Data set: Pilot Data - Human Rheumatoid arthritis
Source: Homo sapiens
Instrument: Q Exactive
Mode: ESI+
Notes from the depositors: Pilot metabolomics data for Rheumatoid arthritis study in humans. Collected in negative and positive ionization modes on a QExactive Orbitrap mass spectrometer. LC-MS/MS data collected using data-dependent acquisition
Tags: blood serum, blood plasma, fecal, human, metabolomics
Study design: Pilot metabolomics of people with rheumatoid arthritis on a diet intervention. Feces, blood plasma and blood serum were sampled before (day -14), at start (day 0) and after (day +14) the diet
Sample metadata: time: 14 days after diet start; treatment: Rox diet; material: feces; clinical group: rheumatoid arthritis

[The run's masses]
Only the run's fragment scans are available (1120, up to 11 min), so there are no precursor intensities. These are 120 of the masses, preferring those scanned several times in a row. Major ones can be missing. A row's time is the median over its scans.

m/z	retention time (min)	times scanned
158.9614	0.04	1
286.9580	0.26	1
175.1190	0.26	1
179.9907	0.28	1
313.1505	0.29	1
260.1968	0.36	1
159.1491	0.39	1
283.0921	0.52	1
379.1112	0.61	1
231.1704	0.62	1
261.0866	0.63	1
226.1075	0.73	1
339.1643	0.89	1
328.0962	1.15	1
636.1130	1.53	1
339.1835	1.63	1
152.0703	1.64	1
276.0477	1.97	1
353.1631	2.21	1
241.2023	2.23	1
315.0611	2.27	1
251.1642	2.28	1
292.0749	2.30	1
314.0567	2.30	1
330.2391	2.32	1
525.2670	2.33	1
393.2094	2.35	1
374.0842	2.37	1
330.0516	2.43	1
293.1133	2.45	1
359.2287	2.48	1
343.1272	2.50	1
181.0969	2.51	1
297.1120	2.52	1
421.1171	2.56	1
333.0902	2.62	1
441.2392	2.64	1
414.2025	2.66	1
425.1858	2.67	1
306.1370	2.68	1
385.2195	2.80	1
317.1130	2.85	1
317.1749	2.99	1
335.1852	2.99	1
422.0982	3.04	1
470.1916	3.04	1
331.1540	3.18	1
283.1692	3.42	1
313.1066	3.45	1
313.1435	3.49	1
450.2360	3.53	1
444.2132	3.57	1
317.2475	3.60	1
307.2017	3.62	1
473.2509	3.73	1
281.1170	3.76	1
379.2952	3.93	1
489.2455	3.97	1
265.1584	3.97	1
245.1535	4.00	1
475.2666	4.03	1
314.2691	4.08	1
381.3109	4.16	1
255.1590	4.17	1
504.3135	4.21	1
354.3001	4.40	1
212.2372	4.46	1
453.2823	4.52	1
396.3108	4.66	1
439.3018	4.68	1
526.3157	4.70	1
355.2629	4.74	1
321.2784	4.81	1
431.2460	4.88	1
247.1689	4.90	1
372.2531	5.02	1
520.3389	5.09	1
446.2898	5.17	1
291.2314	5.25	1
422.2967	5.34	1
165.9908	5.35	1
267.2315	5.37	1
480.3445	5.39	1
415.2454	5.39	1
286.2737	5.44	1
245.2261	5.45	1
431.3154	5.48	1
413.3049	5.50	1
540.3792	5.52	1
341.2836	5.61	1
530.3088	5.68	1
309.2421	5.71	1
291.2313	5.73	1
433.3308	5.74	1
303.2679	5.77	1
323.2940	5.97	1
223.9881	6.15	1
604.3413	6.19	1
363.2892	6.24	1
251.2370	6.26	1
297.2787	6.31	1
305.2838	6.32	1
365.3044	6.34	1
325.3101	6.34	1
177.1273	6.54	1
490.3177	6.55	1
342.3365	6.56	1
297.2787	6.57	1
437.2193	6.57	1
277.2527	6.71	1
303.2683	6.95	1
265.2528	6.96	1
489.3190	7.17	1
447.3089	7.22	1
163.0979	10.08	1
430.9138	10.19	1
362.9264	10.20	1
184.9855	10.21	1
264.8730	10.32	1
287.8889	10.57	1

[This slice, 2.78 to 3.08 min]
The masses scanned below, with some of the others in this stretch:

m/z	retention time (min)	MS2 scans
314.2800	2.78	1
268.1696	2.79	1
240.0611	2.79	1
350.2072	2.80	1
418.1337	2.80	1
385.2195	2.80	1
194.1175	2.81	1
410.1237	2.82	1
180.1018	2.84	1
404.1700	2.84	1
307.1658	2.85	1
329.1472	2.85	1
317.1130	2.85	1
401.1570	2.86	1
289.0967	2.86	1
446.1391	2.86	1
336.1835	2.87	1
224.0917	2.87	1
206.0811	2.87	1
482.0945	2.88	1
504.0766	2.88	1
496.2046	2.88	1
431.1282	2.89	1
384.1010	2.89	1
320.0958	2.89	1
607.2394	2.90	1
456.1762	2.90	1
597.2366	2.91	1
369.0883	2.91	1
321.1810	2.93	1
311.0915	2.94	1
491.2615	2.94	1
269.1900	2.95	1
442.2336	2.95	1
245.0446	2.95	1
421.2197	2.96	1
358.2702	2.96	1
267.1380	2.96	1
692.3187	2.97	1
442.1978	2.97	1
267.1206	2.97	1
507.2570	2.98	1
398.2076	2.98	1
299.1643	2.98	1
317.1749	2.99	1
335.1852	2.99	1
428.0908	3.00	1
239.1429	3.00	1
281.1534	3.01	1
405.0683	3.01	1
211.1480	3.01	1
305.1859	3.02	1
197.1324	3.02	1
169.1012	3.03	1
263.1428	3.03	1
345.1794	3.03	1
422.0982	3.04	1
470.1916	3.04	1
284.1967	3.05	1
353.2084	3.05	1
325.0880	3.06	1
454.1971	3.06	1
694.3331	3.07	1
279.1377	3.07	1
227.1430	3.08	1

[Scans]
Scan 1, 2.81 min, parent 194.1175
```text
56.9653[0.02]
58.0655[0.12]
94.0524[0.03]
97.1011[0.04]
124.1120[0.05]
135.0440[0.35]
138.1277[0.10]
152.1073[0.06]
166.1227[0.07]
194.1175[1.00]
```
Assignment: Composition C11H16NO2+; not identified further. (p = 0.99).
Peak formulas, by exact mass: 194.1175 = precursor; 166.1227 = C10H16NO+; 152.1073 = C9H14NO+; 138.1277 = C9H16N+; 135.0440 = C8H7O2+; 124.1120 = C8H14N+; 97.1011 = C7H13+; 58.0655 = C3H8N+

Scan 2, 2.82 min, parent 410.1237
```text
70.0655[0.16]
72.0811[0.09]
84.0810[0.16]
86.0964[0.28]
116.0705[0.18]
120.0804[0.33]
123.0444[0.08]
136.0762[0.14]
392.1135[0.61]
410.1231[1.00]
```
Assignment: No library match. Formula candidates: C22H20NO7+ 0.89. Top candidate: [M+H]+ of C22H19NO7. If C22H20NO7+: assigned product ions: 392.1135 C22H18NO6+, 136.0762 C8H10NO+, 123.0444 C7H7O2+, 120.0804 C8H10N+, 116.0705 C5H10NO2+, 84.0810 C5H10N+, 72.0811 C4H10N+, 70.0655 C4H8N+. Losses from the precursor: H2O to 392.1135.

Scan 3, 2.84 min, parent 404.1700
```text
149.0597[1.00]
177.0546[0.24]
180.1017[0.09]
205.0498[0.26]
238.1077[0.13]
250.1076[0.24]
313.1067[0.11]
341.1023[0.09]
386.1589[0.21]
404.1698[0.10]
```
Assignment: Composition C21H26NO7+; not identified further. (p = 0.99).
Peak formulas, by exact mass: 404.1698 = precursor; 386.1589 = C21H24NO6+; 341.1023 = C19H17O6+; 313.1067 = C18H17O5+; 250.1076 = C13H16NO4+; 238.1077 = C12H16NO4+; 205.0498 = C11H9O4+; 180.1017 = C10H14NO2+; 177.0546 = C10H9O3+; 149.0597 = C9H9O2+

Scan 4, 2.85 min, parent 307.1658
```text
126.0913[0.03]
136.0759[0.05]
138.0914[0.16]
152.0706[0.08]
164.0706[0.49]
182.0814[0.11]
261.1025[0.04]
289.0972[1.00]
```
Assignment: Best ion formula, uncertain: C16H23N2O4+. This scan alone may not settle the call.

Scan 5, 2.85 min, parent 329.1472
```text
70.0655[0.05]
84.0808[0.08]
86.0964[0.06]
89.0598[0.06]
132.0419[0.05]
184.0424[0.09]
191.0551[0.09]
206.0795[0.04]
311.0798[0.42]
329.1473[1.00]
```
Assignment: Composition C16H22N2NaO4+; not identified further. This ion alone may not settle the call.

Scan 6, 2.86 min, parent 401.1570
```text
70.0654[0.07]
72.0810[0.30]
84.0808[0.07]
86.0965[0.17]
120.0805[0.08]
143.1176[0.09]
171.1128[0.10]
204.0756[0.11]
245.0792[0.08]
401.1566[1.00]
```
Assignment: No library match. Formula candidates: C18H21N6O5+ 0.09. Low-mass fragments fit 171.1128 C8H15N2O2+, 143.1176 C7H15N2O+, 120.0805 C8H10N+, 86.0965 C5H12N+, 84.0808 C5H10N+, 72.0810 C4H10N+, 70.0654 C4H8N+. Possible markers: 120.0805 (phenylalanine immonium), 86.0965 (leucine or isoleucine immonium), 84.0808 (lysine or pipecolate immonium).

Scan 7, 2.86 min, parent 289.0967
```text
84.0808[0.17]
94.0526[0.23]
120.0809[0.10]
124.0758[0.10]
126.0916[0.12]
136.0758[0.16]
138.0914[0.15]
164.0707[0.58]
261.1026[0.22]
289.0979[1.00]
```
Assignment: Best ion formula, uncertain: C18H13N2O2+. This ion alone may not settle the call.

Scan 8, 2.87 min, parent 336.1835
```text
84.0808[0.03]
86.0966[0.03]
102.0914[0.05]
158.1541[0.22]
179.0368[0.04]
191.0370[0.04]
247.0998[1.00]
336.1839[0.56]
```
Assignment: Hydroxychloroquine, C18H26ClN3O, [M+H]+, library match (level 2). SMILES CCN(CCO)CCCC(C)Nc1ccnc2cc(Cl)ccc12. Class: Quinolines and derivatives.
Peak formulas, by exact mass: 336.1839 = precursor; 247.0998 = C14H16ClN2+ (piece *CCCC(C)Nc1ccnc2cc(Cl)ccc12); 191.0370 = C10H8ClN2+; 179.0368 = C9H8ClN2+ (piece *Nc1ccnc2cc(Cl)ccc12); 158.1541 = C9H20NO+ (piece *C(C)CCCN(CC)CCO); 102.0914 = C5H12NO+ (piece *CN(CC)CCO); 84.0808 = C5H10N+

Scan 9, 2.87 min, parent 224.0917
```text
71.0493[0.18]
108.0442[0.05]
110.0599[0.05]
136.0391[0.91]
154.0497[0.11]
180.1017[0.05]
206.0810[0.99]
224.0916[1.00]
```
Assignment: Likely formula C11H13NO4 ([M+H]+, ion C11H14NO4+). (p = 1.00). Likely class: Benzene and substituted derivatives.
Chance of each structure for C11H13NO4 [M+H]+: 5-(butanoylamino)-2-hydroxybenzoic acid, CCCC(=O)Nc1ccc(O)c(C(=O)O)c1, p=47%; 2-hydroxy-5-(2-methylpropanoylamino)benzoic acid, CC(C)C(=O)Nc1ccc(O)c(C(=O)O)c1, p=7%; something else, p=46%
Peak formulas, by exact mass: 224.0916 = precursor; 206.0810 = C11H12NO3+; 180.1017 = C10H14NO2+; 154.0497 = C7H8NO3+; 136.0391 = C7H6NO2+; 110.0599 = C6H8NO+; 108.0442 = C6H6NO+; 71.0493 = C4H7O+

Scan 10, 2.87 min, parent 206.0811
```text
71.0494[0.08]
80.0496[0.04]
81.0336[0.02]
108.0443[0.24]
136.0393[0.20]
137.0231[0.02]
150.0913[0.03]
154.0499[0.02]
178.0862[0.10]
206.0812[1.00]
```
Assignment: Comes out with scan 9, and the two masses fit one molecule, C11H13NO4, as [M+H]+ there and [M+H-H2O]+ here. That would make the ion C11H12NO3+.
Peak formulas, by exact mass: 206.0812 = precursor; 178.0862 = C10H12NO2+; 154.0499 = C7H8NO3+; 150.0913 = C9H12NO+; 137.0231 = C7H5O3+; 136.0393 = C7H6NO2+; 108.0443 = C6H6NO+; 81.0336 = C5H5O+; 80.0496 = C5H6N+; 71.0494 = C4H7O+

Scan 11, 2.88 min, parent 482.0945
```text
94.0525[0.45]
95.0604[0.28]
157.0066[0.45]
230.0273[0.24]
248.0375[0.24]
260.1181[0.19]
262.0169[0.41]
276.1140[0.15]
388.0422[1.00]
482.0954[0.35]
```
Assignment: Tentatively O=S(=O)(Nc1ccccn1)c1ccc(Nc2ccc(S(=O)(=O)Nc3ccccn3)cc2)cc1 or a related isomer (C22H19N5O4S2, [M+H]+). (p = 0.52). Likely class: Benzene and substituted derivatives.
Chance of each structure for C22H19N5O4S2 [M+H]+: O=S(=O)(Nc1ccccn1)c1ccc(Nc2ccc(S(=O)(=O)Nc3ccccn3)cc2)cc1, p=40%; something else, p=60%
Peak formulas, by exact mass: 482.0954 = precursor; 388.0422 = C17H14N3O4S2+; 276.1140 = C17H14N3O+; 262.0169 = C12H8NO4S+; 248.0375 = C12H10NO3S+; 157.0066 = C5H5N2O2S+; 95.0604 = C5H7N2+; 94.0525 = C5H6N2+•

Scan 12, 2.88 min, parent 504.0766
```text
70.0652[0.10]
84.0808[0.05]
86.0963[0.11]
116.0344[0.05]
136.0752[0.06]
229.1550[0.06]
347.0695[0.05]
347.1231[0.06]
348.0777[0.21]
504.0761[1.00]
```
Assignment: Comes out with scan 11, and together they fit one molecule, C22H19N5O4S2, as [M+H]+ there and [M+Na]+ here. Tentatively O=S(=O)(Nc1ccccn1)c1ccc(Nc2ccc(S(=O)(=O)Nc3ccccn3)cc2)cc1 or a related isomer (C22H19N5O4S2, [M+Na]+). (p = 0.51). Likely class: Benzene and substituted derivatives. This ion alone may not settle the call.
Peak formulas, by exact mass: 504.0761 = precursor; 348.0777 = C17H15N3NaO2S+; 136.0752 = C8H10NO+; 116.0344 = C4H6NO3+; 84.0808 = C5H10N+; 70.0652 = C4H8N+

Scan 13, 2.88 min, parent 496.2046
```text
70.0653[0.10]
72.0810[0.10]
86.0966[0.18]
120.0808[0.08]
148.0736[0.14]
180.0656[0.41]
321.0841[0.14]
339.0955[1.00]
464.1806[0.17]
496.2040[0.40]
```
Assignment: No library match. Formula candidates: C24H31N3NaO7+ 0.27. Low-mass fragments fit 120.0808 C8H10N+, 86.0966 C5H12N+, 72.0810 C4H10N+, 70.0653 C4H8N+. Possible markers: 86.0966 (leucine or isoleucine immonium).

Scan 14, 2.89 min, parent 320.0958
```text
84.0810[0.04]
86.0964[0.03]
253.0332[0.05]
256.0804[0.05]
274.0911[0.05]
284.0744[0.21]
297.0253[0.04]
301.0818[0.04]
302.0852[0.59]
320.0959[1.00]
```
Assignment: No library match. No confident formula. Losses from the precursor: H2O to 302.0852, 2 H2O to 284.0744. Low-mass fragments fit 86.0964 C5H12N+, 84.0810 C5H10N+.

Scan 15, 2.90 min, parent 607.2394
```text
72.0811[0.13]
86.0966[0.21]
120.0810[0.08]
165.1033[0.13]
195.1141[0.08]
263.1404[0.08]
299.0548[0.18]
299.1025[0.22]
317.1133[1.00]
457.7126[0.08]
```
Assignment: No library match. No confident formula. Low-mass fragments fit 120.0810 C8H10N+, 86.0966 C5H12N+, 72.0811 C4H10N+. Possible markers: 86.0966 (leucine or isoleucine immonium).

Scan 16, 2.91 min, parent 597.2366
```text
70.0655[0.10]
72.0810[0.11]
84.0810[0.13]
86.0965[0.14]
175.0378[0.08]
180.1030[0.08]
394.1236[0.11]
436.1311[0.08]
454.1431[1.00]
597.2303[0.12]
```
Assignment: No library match. No confident formula. Low-mass fragments fit 86.0965 C5H12N+, 84.0810 C5H10N+, 72.0810 C4H10N+, 70.0655 C4H8N+.

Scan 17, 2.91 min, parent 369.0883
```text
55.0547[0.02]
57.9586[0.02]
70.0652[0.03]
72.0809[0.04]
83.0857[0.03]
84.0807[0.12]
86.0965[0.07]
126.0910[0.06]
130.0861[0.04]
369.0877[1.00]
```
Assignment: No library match. Formula candidates: C10H17N4O11+ 0.61. Top candidate: [M+H]+ of C10H16N4O11. If C10H17N4O11+: fragments: 130.0861 C6H12NO2+, 126.0910 C7H12NO+, 86.0965 C5H12N+, 84.0807 C5H10N+, 83.0857 C6H11+, 72.0809 C4H10N+, 70.0652 C4H8N+, 55.0547 C4H7+.

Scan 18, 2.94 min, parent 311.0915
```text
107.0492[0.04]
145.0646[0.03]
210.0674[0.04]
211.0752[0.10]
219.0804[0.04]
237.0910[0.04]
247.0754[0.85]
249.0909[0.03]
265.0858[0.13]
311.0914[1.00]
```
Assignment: Likely formula C18H14O5 ([M+H]+, ion C18H15O5+). (p = 0.97).
Peak formulas, by exact mass: 311.0914 = precursor; 265.0858 = C17H13O3+; 247.0754 = C17H11O2+; 237.0910 = C16H13O2+; 219.0804 = C16H11O+; 211.0752 = C14H11O2+; 107.0492 = C7H7O+

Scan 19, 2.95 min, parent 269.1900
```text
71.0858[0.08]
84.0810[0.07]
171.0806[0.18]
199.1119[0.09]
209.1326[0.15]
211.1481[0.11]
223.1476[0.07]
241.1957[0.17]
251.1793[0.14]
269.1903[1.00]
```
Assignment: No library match. No confident formula. Losses from the precursor: H2O to 251.1793, CO to 241.1957, C2H6O to 223.1476. Low-mass fragments fit 71.0858 C5H11+.

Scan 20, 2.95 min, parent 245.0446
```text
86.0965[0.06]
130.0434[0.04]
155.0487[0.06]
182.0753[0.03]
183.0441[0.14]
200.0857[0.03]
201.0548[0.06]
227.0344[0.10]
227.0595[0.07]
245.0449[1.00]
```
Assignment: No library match. No confident formula. Losses from the precursor: H2O to 227.0344, CO2 to 201.0548.

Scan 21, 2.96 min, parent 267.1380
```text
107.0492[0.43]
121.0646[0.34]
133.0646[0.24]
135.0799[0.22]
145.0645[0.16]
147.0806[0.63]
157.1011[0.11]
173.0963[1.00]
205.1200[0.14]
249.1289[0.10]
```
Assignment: Composition C18H19O2+; not identified further. (p = 1.00).
Peak formulas, by exact mass: 173.0963 = C12H13O+; 157.1011 = C12H13+; 147.0806 = C10H11O+; 145.0645 = C10H9O+; 135.0799 = C9H11O+; 133.0646 = C9H9O+; 121.0646 = C8H9O+; 107.0492 = C7H7O+

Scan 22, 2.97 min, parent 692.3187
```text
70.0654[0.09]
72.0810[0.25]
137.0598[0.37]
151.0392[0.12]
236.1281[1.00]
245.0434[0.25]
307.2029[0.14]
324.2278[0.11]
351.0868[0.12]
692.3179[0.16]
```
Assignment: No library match. No confident formula. Low-mass fragments fit 137.0598 C8H9O2+, 72.0810 C4H10N+, 70.0654 C4H8N+.

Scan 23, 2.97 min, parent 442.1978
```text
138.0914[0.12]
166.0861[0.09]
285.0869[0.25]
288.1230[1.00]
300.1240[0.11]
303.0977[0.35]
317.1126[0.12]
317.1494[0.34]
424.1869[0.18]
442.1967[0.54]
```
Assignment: Best ion formula, uncertain: C23H28N3O6+. This scan alone may not settle the call. (p = 0.80).
Peak formulas, by exact mass: 442.1967 = precursor; 424.1869 = C23H26N3O5+; 317.1494 = C17H21N2O4+; 317.1126 = C16H17N2O5+; 303.0977 = C15H15N2O5+; 300.1240 = C17H18NO4+; 288.1230 = C16H18NO4+; 285.0869 = C15H13N2O4+; 166.0861 = C9H12NO2+; 138.0914 = C8H12NO+

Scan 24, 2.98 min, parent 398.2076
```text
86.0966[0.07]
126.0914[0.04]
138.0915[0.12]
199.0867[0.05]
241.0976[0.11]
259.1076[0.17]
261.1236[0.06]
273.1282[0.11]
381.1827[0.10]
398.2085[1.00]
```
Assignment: Likely formula C22H27N3O4 ([M+H]+, ion C22H28N3O4+). (p = 0.74).
Peak formulas, by exact mass: 398.2085 = precursor; 273.1282 = C20H17O+; 261.1236 = C14H17N2O3+; 259.1076 = C14H15N2O3+; 241.0976 = C14H13N2O2+; 199.0867 = C12H11N2O+; 138.0915 = C8H12NO+; 126.0914 = C7H12NO+; 86.0966 = C5H12N+

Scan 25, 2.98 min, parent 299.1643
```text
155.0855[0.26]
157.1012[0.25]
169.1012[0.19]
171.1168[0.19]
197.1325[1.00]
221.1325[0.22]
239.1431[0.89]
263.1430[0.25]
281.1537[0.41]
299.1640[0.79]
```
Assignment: Composition C19H23O3+; not identified further. (p = 1.00).
Peak formulas, by exact mass: 299.1640 = precursor; 281.1537 = C19H21O2+; 263.1430 = C19H19O+; 239.1431 = C17H19O+; 221.1325 = C17H17+; 197.1325 = C15H17+; 171.1168 = C13H15+; 169.1012 = C13H13+; 157.1012 = C12H13+; 155.0855 = C12H11+

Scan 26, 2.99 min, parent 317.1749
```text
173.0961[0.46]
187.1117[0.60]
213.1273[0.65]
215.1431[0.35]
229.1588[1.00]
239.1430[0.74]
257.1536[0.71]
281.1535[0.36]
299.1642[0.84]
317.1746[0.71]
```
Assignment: Composition C19H25O4+; not identified further. (p = 0.99).
Peak formulas, by exact mass: 317.1746 = precursor; 299.1642 = C19H23O3+; 281.1535 = C19H21O2+; 257.1536 = C17H21O2+; 239.1430 = C17H19O+; 229.1588 = C16H21O+; 215.1431 = C15H19O+; 213.1273 = C15H17O+; 187.1117 = C13H15O+; 173.0961 = C12H13O+

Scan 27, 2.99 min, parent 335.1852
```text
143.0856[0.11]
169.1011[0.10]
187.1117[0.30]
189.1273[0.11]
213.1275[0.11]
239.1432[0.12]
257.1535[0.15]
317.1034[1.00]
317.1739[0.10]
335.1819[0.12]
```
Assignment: Likely formula C19H26O5 ([M+H]+, ion C19H27O5+). (p = 0.71).
Peak formulas, by exact mass: 335.1819 = precursor; 317.1739 = C19H25O4+; 257.1535 = C17H21O2+; 239.1432 = C17H19O+; 213.1275 = C15H17O+; 189.1273 = C13H17O+; 187.1117 = C13H15O+; 169.1011 = C13H13+; 143.0856 = C11H11+

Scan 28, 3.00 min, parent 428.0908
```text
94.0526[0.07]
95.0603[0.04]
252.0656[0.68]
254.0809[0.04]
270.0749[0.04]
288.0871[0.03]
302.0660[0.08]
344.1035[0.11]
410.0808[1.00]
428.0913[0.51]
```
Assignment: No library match. Formula candidates: C20H18N3O6S+ 0.87. Top candidate: [M+H]+ of C20H17N3O6S. If C20H18N3O6S+: fragment formulas: 410.0808 C20H16N3O5S+, 344.1035 C20H14N3O3+, 302.0660 C15H12NO6+, 95.0603 C5H7N2+. Losses from the precursor: H2O to 410.0808.

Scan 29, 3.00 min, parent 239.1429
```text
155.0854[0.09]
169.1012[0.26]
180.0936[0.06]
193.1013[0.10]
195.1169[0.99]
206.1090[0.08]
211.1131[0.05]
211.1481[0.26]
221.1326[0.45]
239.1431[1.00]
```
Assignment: Composition C17H19O+; not identified further. (p = 0.99).
Peak formulas, by exact mass: 239.1431 = precursor; 221.1326 = C17H17+; 211.1481 = C16H19+; 195.1169 = C15H15+; 193.1013 = C15H13+; 169.1012 = C13H13+; 155.0854 = C12H11+

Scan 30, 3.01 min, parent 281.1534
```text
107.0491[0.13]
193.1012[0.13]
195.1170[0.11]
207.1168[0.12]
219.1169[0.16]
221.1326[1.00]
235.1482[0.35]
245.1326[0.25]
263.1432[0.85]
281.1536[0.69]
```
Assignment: Composition C19H21O2+; not identified further. (p = 1.00).
Peak formulas, by exact mass: 281.1536 = precursor; 263.1432 = C19H19O+; 245.1326 = C19H17+; 235.1482 = C18H19+; 221.1326 = C17H17+; 219.1169 = C17H15+; 207.1168 = C16H15+; 195.1170 = C15H15+; 193.1012 = C15H13+; 107.0491 = C7H7O+

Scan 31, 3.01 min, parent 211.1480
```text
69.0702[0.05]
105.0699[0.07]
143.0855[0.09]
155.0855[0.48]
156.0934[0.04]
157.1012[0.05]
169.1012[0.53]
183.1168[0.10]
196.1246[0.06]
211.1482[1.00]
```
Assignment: Composition C16H19+; not identified further. (p = 0.99).
Peak formulas, by exact mass: 211.1482 = precursor; 196.1246 = C15H16+•; 183.1168 = C14H15+; 169.1012 = C13H13+; 157.1012 = C12H13+; 155.0855 = C12H11+; 143.0855 = C11H11+; 105.0699 = C8H9+; 69.0702 = C5H9+

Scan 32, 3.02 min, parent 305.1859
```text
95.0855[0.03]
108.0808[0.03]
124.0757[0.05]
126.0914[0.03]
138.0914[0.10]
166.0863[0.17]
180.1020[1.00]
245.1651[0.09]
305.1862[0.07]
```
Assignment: Composition C17H25N2O3+; not identified further. (p = 0.98).
Peak formulas, by exact mass: 305.1862 = precursor; 245.1651 = C15H21N2O+; 180.1020 = C10H14NO2+; 166.0863 = C9H12NO2+; 138.0914 = C8H12NO+; 124.0757 = C7H10NO+

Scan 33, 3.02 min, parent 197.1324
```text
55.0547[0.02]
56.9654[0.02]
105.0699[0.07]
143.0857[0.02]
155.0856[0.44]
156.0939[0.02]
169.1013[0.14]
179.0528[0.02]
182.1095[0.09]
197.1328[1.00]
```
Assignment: Composition C15H17+; not identified further. (p = 1.00).
Peak formulas, by exact mass: 197.1328 = precursor; 182.1095 = C14H14+•; 169.1013 = C13H13+; 155.0856 = C12H11+; 143.0857 = C11H11+; 105.0699 = C8H9+; 55.0547 = C4H7+

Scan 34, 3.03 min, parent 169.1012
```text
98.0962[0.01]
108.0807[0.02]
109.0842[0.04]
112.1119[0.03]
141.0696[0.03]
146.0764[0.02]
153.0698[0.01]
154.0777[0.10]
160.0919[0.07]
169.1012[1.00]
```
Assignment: Best ion formula, uncertain: C13H13+.

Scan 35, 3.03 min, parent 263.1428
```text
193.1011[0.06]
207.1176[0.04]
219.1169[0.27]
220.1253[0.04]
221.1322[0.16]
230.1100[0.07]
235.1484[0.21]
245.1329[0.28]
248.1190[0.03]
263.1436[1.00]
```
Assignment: The ion is best explained as C19H19O+.
Peak formulas, by exact mass: 263.1436 = precursor; 248.1190 = C18H16O+•; 245.1329 = C19H17+; 235.1484 = C18H19+; 230.1100 = C18H14+•; 221.1322 = C17H17+; 220.1253 = C17H16+•; 219.1169 = C17H15+; 207.1176 = C16H15+; 193.1011 = C15H13+

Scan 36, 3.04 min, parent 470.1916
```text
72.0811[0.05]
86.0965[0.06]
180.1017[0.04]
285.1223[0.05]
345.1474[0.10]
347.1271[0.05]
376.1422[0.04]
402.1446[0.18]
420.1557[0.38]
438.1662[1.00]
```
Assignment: Likely formula C24H27N3O7 ([M+H]+, ion C24H28N3O7+). (p = 0.94).
Peak formulas, by exact mass: 438.1662 = C23H24N3O6+; 420.1557 = C23H22N3O5+; 402.1446 = C23H20N3O4+; 347.1271 = C22H19O4+; 180.1017 = C10H14NO2+; 86.0965 = C5H12N+; 72.0811 = C4H10N+

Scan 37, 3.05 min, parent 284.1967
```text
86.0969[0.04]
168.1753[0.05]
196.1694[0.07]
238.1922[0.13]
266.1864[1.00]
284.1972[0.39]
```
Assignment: Composition C14H26N3O3+; not identified further. (p = 0.97).
Peak formulas, by exact mass: 284.1972 = precursor; 266.1864 = C14H24N3O2+; 238.1922 = C13H24N3O+; 196.1694 = C12H22NO+; 168.1753 = C11H22N+

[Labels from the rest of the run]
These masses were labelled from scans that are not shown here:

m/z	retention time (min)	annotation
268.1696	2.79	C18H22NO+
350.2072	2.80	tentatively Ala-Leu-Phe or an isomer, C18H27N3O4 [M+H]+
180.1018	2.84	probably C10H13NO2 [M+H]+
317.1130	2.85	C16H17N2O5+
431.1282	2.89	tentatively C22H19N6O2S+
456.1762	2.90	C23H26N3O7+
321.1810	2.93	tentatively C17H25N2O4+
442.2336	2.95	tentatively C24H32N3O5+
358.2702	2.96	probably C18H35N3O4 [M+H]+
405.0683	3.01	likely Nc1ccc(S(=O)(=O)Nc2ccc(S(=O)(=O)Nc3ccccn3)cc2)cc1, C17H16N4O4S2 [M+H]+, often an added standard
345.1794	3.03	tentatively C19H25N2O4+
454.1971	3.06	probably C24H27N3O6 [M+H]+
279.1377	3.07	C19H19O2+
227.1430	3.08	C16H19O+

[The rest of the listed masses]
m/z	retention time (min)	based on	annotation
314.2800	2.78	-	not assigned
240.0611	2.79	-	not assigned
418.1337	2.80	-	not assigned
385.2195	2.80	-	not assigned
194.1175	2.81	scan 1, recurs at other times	C11H16NO2+ (perhaps background, or a peak's tail)
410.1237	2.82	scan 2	not assigned
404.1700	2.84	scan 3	C21H26NO7+
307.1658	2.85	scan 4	tentatively C16H23N2O4+
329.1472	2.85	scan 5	probably C16H22N2NaO4+
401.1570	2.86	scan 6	not assigned
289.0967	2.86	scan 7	tentatively C18H13N2O2+
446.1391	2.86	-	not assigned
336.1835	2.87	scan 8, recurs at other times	putatively Hydroxychloroquine, C18H26ClN3O [M+H]+ (perhaps background, or a peak's tail)
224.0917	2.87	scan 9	probably C11H13NO4 [M+H]+
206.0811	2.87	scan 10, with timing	probably [M+H-H2O]+ of the molecule that gives 224.0917 (C11H13NO4)
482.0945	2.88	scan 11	tentatively O=S(=O)(Nc1ccccn1)c1ccc(Nc2ccc(S(=O)(=O)Nc3ccccn3)cc2)cc1 or an isomer, C22H19N5O4S2 [M+H]+, often an added standard
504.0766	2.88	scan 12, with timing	probably [M+Na]+ of the molecule that gives 482.0945 (C22H19N5O4S2), often an added standard
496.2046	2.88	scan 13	not assigned
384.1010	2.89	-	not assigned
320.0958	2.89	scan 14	not assigned
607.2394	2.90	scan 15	not assigned
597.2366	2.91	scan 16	not assigned
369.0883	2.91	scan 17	not assigned
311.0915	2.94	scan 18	probably C18H14O5 [M+H]+
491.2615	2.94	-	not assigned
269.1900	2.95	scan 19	not assigned
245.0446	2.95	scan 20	not assigned
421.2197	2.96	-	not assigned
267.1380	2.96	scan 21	C18H19O2+
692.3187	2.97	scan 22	not assigned
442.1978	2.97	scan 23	tentatively C23H28N3O6+
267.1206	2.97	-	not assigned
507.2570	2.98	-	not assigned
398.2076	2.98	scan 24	probably C22H27N3O4 [M+H]+
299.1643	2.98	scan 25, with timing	probably [M+H-2H2O]+ of the molecule that gives 335.1852 (C19H26O5)
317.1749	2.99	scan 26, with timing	probably [M+H-H2O]+ of the molecule that gives 335.1852 (C19H26O5)
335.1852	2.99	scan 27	probably C19H26O5 [M+H]+
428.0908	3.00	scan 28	not assigned
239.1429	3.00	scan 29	C17H19O+
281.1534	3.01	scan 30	C19H21O2+
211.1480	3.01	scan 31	C16H19+
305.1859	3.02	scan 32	C17H25N2O3+
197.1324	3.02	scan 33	C15H17+
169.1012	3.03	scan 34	tentatively C13H13+
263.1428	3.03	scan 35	C19H19O+
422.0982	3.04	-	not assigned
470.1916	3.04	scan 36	probably C24H27N3O7 [M+H]+
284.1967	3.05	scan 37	C14H26N3O3+
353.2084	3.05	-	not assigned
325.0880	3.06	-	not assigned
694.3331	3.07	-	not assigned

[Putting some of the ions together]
- At 2.87 min, 2 masses probably come from one molecule, C11H13NO4: 224.0917 [M+H]+ and 206.0811 [M+H-H2O]+.
- At 2.88 min, 2 masses probably come from one molecule, tentatively O=S(=O)(Nc1ccccn1)c1ccc(Nc2ccc(S(=O)(=O)Nc3ccccn3)cc2)cc1 or an isomer (C22H19N5O4S2), often an added standard: 482.0945 [M+H]+ and 504.0766 [M+Na]+.
- At 2.99 min, 3 masses probably come from one molecule, C19H26O5: 335.1852 [M+H]+, 317.1749 [M+H-H2O]+ and 299.1643 [M+H-2H2O]+.